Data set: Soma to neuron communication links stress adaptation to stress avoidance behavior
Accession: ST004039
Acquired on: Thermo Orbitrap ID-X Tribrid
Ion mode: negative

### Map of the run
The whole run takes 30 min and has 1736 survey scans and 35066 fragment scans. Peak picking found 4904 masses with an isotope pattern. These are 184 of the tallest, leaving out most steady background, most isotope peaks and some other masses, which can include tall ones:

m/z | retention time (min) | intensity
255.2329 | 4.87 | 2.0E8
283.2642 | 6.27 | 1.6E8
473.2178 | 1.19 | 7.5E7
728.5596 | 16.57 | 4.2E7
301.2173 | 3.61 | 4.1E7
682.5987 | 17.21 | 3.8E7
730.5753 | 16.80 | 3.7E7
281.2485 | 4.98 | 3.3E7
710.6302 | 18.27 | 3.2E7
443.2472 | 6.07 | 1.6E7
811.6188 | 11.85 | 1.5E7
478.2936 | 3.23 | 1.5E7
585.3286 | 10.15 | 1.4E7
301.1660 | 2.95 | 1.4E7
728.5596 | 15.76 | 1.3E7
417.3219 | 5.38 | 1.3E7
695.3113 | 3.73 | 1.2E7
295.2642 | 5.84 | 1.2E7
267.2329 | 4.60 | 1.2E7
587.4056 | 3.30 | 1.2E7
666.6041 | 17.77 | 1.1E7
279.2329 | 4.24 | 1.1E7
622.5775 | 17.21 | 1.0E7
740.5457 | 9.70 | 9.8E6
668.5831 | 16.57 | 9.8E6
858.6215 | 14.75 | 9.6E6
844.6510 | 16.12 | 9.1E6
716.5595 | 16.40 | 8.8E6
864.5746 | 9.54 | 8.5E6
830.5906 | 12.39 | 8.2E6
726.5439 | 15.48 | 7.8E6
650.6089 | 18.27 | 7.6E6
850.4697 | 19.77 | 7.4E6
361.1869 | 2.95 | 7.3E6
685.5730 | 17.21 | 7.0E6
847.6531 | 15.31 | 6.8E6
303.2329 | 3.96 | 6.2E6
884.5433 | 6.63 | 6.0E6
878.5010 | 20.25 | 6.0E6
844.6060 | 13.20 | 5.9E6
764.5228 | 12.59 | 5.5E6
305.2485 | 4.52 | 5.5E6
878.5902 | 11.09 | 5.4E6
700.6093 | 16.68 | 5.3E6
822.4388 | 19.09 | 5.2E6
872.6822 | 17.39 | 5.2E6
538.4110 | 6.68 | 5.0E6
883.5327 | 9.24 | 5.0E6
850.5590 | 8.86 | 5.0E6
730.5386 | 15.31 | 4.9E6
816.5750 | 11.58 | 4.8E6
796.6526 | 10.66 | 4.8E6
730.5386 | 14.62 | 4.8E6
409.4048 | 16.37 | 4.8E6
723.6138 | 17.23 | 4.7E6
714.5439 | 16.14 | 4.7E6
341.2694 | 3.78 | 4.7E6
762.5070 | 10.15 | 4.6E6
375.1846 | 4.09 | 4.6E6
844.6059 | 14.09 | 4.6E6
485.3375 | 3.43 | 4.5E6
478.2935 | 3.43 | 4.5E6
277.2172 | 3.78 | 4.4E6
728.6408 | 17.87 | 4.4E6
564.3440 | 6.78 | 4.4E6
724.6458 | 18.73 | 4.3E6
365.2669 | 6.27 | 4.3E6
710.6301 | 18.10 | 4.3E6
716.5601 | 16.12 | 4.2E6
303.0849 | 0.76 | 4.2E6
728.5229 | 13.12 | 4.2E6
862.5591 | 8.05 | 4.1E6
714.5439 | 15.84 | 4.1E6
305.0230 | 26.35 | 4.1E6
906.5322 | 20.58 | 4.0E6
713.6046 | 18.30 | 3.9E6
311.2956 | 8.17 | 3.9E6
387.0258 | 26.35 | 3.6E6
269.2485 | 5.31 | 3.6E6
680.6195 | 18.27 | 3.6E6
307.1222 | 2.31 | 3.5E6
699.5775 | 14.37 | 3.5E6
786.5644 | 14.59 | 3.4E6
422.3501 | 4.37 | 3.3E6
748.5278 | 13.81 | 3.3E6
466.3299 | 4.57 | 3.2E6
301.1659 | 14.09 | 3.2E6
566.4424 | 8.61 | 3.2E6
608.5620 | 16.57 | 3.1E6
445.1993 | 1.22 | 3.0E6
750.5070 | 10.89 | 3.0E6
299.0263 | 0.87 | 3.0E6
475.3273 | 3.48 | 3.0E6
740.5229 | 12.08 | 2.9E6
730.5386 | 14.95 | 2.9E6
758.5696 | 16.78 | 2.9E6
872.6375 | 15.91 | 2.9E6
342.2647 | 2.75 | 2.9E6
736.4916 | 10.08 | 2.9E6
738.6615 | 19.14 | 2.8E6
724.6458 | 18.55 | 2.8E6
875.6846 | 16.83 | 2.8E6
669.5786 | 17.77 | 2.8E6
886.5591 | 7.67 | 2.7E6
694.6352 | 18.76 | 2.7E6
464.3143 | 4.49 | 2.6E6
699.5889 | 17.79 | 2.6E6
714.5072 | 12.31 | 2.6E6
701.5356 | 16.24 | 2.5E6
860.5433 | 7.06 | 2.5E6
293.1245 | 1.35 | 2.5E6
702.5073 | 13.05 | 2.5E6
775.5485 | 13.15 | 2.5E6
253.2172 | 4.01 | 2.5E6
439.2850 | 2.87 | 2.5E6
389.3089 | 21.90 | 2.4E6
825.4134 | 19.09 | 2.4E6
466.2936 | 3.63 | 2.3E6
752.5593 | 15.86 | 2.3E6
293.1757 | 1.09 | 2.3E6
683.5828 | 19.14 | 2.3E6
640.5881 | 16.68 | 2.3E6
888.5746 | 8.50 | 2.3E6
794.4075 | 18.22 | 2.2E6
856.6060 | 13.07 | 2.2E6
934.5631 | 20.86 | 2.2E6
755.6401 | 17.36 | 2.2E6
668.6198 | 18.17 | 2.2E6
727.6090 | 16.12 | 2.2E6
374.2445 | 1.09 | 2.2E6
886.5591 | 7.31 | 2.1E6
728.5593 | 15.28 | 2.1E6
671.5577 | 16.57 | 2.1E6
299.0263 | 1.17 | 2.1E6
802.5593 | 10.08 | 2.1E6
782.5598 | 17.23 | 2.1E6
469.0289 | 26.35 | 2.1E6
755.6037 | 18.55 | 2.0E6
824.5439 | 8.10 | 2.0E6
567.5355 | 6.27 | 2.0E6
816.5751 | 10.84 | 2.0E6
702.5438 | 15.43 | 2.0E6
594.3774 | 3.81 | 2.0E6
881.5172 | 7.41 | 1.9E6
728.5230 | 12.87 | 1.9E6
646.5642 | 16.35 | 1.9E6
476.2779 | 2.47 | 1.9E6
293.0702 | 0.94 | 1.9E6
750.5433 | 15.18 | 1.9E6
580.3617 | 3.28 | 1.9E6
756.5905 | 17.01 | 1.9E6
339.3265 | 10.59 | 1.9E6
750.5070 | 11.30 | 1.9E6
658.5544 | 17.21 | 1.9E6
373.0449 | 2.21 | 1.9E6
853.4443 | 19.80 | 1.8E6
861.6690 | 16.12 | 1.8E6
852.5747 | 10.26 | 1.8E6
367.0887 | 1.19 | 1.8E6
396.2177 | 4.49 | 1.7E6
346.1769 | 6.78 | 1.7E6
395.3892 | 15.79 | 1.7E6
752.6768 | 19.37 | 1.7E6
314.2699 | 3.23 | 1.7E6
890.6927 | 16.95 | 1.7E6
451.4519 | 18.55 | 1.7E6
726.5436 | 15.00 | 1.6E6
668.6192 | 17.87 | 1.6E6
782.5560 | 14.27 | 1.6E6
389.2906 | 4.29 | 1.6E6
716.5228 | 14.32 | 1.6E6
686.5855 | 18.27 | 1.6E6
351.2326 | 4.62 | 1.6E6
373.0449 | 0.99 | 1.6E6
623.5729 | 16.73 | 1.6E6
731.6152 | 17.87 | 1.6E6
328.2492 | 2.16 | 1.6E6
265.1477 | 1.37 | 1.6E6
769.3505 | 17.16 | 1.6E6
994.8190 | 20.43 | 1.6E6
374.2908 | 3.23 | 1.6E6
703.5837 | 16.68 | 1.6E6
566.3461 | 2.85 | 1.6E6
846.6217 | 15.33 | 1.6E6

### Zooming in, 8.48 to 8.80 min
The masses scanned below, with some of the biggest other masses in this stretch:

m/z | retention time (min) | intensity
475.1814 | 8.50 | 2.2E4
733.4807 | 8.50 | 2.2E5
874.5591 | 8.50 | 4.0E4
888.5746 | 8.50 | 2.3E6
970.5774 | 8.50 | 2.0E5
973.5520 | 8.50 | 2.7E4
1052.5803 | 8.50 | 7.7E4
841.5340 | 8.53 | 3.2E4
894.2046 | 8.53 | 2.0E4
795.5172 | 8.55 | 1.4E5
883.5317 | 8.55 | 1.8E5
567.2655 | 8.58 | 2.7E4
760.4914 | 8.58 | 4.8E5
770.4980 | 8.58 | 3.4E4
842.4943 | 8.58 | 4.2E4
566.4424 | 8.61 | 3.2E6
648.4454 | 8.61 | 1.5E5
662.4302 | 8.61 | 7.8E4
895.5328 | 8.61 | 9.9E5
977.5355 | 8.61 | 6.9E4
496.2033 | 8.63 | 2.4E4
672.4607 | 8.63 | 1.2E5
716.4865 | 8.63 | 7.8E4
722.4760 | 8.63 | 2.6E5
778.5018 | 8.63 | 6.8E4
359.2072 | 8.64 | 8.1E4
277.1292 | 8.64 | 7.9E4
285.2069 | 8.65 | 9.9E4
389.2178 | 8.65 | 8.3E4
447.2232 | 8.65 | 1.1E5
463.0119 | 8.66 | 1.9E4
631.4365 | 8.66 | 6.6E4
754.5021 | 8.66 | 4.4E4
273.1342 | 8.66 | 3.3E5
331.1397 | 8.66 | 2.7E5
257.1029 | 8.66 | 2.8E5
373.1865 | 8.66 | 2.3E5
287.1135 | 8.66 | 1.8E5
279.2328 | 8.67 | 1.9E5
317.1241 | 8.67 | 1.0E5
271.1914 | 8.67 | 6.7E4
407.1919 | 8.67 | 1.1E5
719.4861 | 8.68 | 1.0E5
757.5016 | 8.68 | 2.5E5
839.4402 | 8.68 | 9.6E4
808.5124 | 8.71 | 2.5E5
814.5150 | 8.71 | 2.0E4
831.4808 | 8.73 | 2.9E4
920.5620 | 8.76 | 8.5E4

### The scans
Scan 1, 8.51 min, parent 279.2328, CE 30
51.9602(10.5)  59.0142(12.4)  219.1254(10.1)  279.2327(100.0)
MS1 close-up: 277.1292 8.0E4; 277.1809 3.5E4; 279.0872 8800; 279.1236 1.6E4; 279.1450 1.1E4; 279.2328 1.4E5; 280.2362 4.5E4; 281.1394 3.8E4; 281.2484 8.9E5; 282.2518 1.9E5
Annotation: Tentative composition C18H31O2-. Possibly formed in the source.

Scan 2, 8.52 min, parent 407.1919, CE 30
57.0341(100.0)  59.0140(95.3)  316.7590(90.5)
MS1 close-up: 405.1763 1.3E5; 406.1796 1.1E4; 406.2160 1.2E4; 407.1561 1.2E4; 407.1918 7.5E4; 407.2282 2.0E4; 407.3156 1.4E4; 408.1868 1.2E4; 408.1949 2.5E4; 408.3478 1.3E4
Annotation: Tentative composition C18H31O10-.
Fragment ions: 57.0341 C3H5O-; 59.0140 C2H3O2-

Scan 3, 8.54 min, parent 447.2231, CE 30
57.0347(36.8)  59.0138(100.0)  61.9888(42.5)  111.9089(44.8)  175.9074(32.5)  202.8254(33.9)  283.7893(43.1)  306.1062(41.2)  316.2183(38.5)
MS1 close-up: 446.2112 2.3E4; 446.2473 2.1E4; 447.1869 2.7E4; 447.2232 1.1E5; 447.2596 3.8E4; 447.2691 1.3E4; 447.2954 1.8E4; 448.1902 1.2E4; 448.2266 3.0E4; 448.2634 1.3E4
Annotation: Tentative composition C21H35O10-. Much of the strong signal is not assigned to this ion.

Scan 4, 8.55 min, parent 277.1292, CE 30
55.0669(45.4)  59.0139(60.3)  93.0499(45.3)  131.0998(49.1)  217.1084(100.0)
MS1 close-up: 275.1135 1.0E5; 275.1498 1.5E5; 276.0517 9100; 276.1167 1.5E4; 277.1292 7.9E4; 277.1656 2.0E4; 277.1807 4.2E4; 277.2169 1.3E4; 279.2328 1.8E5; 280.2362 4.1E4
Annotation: Composition C12H21O7-; not identified further.
Fragment ions: 59.0139 C2H3O2-; 217.1084 C10H17O5- (C2H4O2 lost)

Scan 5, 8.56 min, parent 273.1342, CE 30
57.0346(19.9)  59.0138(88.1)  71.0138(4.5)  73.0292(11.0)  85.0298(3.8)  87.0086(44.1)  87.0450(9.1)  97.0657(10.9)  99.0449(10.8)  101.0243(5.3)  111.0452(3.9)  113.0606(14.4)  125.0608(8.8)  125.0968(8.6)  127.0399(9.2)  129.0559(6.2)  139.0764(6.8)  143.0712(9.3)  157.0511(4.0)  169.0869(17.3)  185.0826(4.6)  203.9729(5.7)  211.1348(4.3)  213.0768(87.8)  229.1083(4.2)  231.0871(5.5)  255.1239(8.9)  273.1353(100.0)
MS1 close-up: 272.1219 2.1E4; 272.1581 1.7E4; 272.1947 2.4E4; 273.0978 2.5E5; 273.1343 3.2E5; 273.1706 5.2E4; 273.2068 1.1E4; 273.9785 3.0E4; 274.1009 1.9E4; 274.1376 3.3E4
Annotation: Composition C13H21O6-; not identified further.
Fragment ions: 57.0346 C3H5O-; 59.0138 C2H3O2-; 71.0138 C3H3O2-; 73.0292 C3H5O2-; 85.0298 C4H5O2-; 87.0086 C3H3O3-; 87.0450 C4H7O2-; 97.0657 C6H9O-; 99.0449 C5H7O2-; 101.0243 C4H5O3-; 111.0452 C6H7O2-; 113.0606 C6H9O2-; 125.0608 C7H9O2-; 125.0968 C8H13O-; 127.0399 C6H7O3-; 129.0559 C6H9O3-; 139.0764 C8H11O2-; 143.0712 C7H11O3-; 157.0511 C7H9O4-; 169.0869 C9H13O3-; 185.0826 C9H13O4- (C4H8O2 lost); 211.1348 C12H19O3- (CH2O3 lost); 213.0768 C10H13O5- (C3H8O lost); 229.1083 C11H17O5- (C2H4O lost); 231.0871 C10H15O6- (C3H6 lost); 255.1239 C13H19O5- (H2O lost); 273.1353 precursor

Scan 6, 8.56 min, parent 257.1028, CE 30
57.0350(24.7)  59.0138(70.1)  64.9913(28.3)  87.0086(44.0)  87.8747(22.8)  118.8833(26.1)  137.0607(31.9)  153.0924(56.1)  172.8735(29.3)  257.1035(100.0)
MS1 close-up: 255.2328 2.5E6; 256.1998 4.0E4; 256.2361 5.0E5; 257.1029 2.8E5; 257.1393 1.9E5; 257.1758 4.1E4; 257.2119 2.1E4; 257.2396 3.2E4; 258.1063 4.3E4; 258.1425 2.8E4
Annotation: Composition C12H17O6-; not identified further.
Fragment ions: 57.0350 C3H5O-; 59.0138 C2H3O2-; 87.0086 C3H3O3-; 137.0607 C8H9O2-; 153.0924 C9H13O2-; 257.1035 precursor

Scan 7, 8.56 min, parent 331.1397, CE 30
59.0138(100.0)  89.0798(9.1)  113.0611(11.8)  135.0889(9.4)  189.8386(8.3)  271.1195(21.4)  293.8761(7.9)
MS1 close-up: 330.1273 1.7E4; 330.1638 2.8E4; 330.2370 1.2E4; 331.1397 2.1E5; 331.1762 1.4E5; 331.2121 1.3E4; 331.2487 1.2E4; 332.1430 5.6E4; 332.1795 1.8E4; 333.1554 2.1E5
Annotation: Composition C15H23O8-; not identified further.
Fragment ions: 59.0138 C2H3O2-; 113.0611 C6H9O2-; 271.1195 C13H19O6- (C2H4O2 lost)

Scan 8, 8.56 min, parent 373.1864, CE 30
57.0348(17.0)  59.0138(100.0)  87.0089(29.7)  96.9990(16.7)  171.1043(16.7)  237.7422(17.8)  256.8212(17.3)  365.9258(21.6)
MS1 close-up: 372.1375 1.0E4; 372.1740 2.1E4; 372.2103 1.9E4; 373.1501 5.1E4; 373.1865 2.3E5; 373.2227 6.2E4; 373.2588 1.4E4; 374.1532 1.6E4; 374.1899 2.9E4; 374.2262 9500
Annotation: Tentative composition C18H29O8-.
Fragment ions: 57.0348 C3H5O-; 59.0138 C2H3O2-; 87.0089 C3H3O3-

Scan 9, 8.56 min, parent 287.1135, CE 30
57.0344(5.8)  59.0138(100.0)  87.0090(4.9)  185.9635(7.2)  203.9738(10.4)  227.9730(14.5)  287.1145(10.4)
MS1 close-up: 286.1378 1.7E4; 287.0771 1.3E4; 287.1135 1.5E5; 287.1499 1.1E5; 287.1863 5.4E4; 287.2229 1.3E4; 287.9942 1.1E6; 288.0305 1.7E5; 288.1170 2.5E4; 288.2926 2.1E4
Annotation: Tentative composition C13H19O7-. The spectrum may be mixed.
Fragment ions: 57.0344 C3H5O-; 59.0138 C2H3O2-; 87.0090 C3H3O3-; 287.1145 precursor

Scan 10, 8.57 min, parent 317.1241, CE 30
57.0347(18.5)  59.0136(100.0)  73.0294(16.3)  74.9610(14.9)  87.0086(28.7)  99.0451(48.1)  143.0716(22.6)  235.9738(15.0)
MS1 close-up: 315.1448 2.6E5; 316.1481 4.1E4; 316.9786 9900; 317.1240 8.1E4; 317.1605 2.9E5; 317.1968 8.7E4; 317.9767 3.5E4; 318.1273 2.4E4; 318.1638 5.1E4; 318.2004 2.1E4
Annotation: Composition C14H21O8-; not identified further. A better scan would help confirm this. The spectrum may be mixed.
Fragment ions: 57.0347 C3H5O-; 59.0136 C2H3O2-; 73.0294 C3H5O2-; 87.0086 C3H3O3-; 99.0451 C5H7O2-; 143.0716 C7H11O3-

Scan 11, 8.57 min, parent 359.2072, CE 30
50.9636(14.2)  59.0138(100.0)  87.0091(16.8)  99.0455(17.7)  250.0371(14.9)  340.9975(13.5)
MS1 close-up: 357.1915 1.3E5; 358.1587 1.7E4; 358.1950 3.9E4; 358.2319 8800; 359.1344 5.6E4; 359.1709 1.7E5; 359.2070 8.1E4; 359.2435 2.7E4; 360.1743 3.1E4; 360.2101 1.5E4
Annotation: Composition C18H31O7-; not identified further.
Fragment ions: 59.0138 C2H3O2-; 87.0091 C3H3O3-; 99.0455 C5H7O2-

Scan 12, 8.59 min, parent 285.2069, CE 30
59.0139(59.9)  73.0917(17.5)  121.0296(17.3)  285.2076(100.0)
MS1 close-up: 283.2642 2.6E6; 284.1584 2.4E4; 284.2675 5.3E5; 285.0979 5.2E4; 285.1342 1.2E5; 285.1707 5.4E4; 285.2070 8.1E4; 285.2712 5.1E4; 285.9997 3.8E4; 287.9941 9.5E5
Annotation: Composition C16H29O4-; not identified further.
Fragment ions: 59.0139 C2H3O2-; 121.0296 C7H5O2-; 285.2076 precursor

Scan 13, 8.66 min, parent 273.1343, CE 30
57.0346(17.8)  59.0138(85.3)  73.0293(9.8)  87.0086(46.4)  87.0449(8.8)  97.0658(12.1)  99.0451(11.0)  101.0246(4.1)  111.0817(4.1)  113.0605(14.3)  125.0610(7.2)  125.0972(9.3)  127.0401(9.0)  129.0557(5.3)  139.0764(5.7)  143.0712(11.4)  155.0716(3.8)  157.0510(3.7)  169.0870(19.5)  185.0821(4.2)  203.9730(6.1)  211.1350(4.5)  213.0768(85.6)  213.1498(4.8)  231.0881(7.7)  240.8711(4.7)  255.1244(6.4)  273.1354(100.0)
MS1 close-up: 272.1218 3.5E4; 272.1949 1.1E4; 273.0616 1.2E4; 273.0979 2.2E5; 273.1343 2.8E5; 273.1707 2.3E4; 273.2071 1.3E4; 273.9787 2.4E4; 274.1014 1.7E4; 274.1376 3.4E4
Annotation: Composition C13H21O6-; not identified further.
Fragment ions: 57.0346 C3H5O-; 59.0138 C2H3O2-; 73.0293 C3H5O2-; 87.0086 C3H3O3-; 87.0449 C4H7O2-; 97.0658 C6H9O-; 99.0451 C5H7O2-; 101.0246 C4H5O3-; 111.0817 C7H11O-; 113.0605 C6H9O2-; 125.0610 C7H9O2-; 125.0972 C8H13O-; 127.0401 C6H7O3-; 129.0557 C6H9O3-; 139.0764 C8H11O2-; 143.0712 C7H11O3-; 155.0716 C8H11O3-; 157.0510 C7H9O4-; 169.0870 C9H13O3-; 185.0821 C9H13O4- (C4H8O2 lost); 213.0768 C10H13O5- (C3H8O lost); 231.0881 C10H15O6- (C3H6 lost); 255.1244 C13H19O5- (H2O lost); 273.1354 precursor

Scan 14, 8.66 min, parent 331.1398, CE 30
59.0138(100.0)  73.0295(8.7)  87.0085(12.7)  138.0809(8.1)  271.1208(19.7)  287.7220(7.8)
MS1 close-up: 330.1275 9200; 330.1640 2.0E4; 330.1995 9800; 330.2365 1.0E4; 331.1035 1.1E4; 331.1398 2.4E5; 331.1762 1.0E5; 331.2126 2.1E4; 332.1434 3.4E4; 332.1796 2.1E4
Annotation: Composition C15H23O8-; not identified further.
Fragment ions: 59.0138 C2H3O2-; 73.0295 C3H5O2-; 87.0085 C3H3O3-

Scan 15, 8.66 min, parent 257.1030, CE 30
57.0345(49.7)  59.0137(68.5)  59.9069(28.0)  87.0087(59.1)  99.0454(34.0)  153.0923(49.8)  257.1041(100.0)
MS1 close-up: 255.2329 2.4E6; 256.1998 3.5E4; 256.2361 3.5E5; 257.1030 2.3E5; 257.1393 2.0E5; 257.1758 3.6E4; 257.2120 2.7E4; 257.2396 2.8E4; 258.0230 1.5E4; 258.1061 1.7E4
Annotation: Composition C12H17O6-; not identified further.
Fragment ions: 57.0345 C3H5O-; 59.0137 C2H3O2-; 87.0087 C3H3O3-; 99.0454 C5H7O2-; 153.0923 C9H13O2-; 257.1041 precursor

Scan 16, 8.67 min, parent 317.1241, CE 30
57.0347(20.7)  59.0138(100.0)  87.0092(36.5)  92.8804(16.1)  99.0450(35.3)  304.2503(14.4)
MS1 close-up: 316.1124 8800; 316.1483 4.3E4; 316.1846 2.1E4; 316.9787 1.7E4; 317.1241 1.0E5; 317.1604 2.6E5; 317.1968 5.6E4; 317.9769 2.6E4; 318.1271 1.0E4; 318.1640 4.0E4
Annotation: Composition C14H21O8-; not identified further.
Fragment ions: 57.0347 C3H5O-; 59.0138 C2H3O2-; 87.0092 C3H3O3-; 99.0450 C5H7O2-

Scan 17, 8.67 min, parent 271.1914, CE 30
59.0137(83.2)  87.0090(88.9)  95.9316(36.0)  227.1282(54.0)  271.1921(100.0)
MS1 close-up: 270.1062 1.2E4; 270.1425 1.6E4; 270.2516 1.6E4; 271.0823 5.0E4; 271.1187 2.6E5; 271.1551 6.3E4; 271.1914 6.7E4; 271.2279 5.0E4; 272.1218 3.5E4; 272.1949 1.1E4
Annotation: Composition C15H27O4-; not identified further.
Fragment ions: 59.0137 C2H3O2-; 87.0090 C3H3O3-; 227.1282 C12H19O4- (C3H8 lost); 271.1921 precursor

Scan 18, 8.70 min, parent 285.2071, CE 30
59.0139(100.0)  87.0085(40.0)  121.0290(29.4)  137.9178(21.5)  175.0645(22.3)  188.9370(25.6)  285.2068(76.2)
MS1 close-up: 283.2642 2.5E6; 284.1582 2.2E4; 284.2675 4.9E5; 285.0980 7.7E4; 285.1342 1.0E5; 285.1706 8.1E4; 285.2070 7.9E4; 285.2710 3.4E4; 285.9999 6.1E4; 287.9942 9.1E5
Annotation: Composition C16H29O4-; not identified further.
Fragment ions: 59.0139 C2H3O2-; 87.0085 C3H3O3-; 121.0290 C7H5O2-; 285.2068 precursor

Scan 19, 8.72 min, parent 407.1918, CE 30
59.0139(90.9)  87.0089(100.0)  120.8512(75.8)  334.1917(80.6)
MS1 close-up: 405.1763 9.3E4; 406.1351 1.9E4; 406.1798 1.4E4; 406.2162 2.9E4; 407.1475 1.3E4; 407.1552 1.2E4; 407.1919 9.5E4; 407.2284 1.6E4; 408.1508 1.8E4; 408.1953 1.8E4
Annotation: Composition C18H31O10-; not identified further.
Fragment ions: 59.0139 C2H3O2-; 87.0089 C3H3O3-

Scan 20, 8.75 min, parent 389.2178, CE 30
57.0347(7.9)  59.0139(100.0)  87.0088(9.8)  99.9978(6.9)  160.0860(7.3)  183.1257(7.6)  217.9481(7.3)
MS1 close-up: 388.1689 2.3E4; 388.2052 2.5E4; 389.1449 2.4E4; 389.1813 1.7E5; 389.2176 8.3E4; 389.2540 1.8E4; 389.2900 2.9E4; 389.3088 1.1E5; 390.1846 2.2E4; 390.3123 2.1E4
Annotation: Composition C19H33O8-; not identified further.
Fragment ions: 57.0347 C3H5O-; 59.0139 C2H3O2-; 87.0088 C3H3O3-

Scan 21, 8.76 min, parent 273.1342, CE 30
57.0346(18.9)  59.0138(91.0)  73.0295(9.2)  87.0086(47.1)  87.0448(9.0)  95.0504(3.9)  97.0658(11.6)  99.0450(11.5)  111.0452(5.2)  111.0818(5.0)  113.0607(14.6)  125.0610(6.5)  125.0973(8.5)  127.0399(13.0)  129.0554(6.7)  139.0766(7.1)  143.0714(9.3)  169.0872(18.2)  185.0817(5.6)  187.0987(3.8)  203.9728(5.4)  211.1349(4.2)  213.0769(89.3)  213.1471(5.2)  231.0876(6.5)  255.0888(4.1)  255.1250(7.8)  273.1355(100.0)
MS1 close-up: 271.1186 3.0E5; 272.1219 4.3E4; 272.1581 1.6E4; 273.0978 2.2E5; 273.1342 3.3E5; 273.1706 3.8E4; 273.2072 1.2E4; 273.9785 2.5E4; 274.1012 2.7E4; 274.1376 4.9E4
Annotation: Composition C13H21O6-; not identified further.
Fragment ions: 57.0346 C3H5O-; 59.0138 C2H3O2-; 73.0295 C3H5O2-; 87.0086 C3H3O3-; 87.0448 C4H7O2-; 95.0504 C6H7O-; 97.0658 C6H9O-; 99.0450 C5H7O2-; 111.0452 C6H7O2-; 111.0818 C7H11O-; 113.0607 C6H9O2-; 125.0610 C7H9O2-; 125.0973 C8H13O-; 127.0399 C6H7O3-; 129.0554 C6H9O3-; 139.0766 C8H11O2-; 143.0714 C7H11O3-; 169.0872 C9H13O3-; 185.0817 C9H13O4- (C4H8O2 lost); 211.1349 C12H19O3- (CH2O3 lost); 213.0769 C10H13O5- (C3H8O lost); 231.0876 C10H15O6- (C3H6 lost); 273.1355 precursor

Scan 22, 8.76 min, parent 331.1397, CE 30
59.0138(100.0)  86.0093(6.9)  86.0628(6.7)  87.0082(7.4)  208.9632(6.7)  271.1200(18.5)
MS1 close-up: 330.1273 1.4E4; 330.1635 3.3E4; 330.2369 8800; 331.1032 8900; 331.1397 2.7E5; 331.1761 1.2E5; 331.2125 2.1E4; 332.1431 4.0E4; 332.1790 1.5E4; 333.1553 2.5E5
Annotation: Composition C15H23O8-; not identified further.
Fragment ions: 59.0138 C2H3O2-; 87.0082 C3H3O3-

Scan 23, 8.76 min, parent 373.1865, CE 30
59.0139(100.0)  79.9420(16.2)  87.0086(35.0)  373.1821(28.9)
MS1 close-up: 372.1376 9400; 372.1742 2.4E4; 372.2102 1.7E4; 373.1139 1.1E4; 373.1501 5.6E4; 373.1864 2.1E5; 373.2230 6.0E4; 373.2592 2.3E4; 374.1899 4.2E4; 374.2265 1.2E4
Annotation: Composition C18H29O8-; not identified further.
Fragment ions: 59.0139 C2H3O2-; 87.0086 C3H3O3-

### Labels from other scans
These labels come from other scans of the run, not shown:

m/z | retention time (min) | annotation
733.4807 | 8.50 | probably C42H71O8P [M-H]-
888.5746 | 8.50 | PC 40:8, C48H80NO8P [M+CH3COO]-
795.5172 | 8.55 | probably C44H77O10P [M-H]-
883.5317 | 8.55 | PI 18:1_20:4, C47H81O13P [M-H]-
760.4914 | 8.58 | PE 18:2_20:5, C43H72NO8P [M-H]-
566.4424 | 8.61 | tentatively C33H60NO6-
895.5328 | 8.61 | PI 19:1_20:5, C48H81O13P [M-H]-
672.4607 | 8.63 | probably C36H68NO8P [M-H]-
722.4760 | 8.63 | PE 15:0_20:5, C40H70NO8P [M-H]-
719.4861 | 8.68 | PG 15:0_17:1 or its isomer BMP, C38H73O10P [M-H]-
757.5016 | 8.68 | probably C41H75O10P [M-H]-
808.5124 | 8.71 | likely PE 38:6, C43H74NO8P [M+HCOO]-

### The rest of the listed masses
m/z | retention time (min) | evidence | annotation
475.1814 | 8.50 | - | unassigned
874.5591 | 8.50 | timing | probably [M+HCOO]- of the molecule that gives 888.5746 (PC 40:8)
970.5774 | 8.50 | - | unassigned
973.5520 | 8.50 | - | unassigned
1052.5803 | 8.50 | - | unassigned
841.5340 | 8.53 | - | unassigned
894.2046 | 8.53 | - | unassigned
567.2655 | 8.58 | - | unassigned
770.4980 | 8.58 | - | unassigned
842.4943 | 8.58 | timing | probably [M-H+CH3COONa]- of the molecule that gives 760.4914 (PE 18:2_20:5)
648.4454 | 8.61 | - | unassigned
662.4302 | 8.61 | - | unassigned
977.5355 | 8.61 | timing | probably [M-H+CH3COONa]- of the molecule that gives 895.5328 (PI 19:1_20:5)
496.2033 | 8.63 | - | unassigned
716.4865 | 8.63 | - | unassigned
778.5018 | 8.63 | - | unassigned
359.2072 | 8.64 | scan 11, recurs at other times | C18H31O7- (perhaps background, or a peak's tail)
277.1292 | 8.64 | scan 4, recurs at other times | C12H21O7- (perhaps background, or a peak's tail)
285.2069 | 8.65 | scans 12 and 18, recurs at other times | C16H29O4- (perhaps background, or a peak's tail)
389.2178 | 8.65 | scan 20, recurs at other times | C19H33O8- (perhaps background, or a peak's tail)
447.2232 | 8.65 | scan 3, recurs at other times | tentatively C21H35O10- (the spectrum may be mixed) (perhaps background, or a peak's tail)
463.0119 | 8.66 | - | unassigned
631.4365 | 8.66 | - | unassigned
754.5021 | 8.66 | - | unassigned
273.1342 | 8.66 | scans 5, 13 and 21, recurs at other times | C13H21O6- (perhaps background, or a peak's tail)
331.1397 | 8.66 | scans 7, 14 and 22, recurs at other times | C15H23O8- (perhaps background, or a peak's tail)
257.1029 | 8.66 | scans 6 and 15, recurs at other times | C12H17O6- (perhaps background, or a peak's tail)
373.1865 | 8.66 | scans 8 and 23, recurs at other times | tentatively C18H29O8- (perhaps background, or a peak's tail)
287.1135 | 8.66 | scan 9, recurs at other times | tentatively C13H19O7- (the spectrum may be mixed) (perhaps background, or a peak's tail)
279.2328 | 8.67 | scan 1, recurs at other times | tentatively C18H31O2- (perhaps background, or a peak's tail)
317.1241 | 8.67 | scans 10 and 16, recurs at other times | probably C14H21O8- (the spectrum may be mixed) (perhaps background, or a peak's tail)
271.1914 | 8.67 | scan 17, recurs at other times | C15H27O4- (perhaps background, or a peak's tail)
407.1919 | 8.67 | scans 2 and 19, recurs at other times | tentatively C18H31O10- (perhaps background, or a peak's tail)
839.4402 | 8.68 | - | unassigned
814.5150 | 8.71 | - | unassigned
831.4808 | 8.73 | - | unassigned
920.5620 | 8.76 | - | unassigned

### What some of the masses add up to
- At 8.50 min, 2 masses probably come from one molecule, PC 40:8 (C48H80NO8P): 888.5746 [M+CH3COO]- and 874.5591 [M+HCOO]-.
- At 8.58 min, 2 masses probably come from one molecule, PE 18:2_20:5 (C43H72NO8P): 760.4914 [M-H]- and 842.4943 [M-H+CH3COONa]-.
- At 8.61 min, 2 masses probably come from one molecule, PI 19:1_20:5 (C48H81O13P): 895.5328 [M-H]- and 977.5355 [M-H+CH3COONa]-.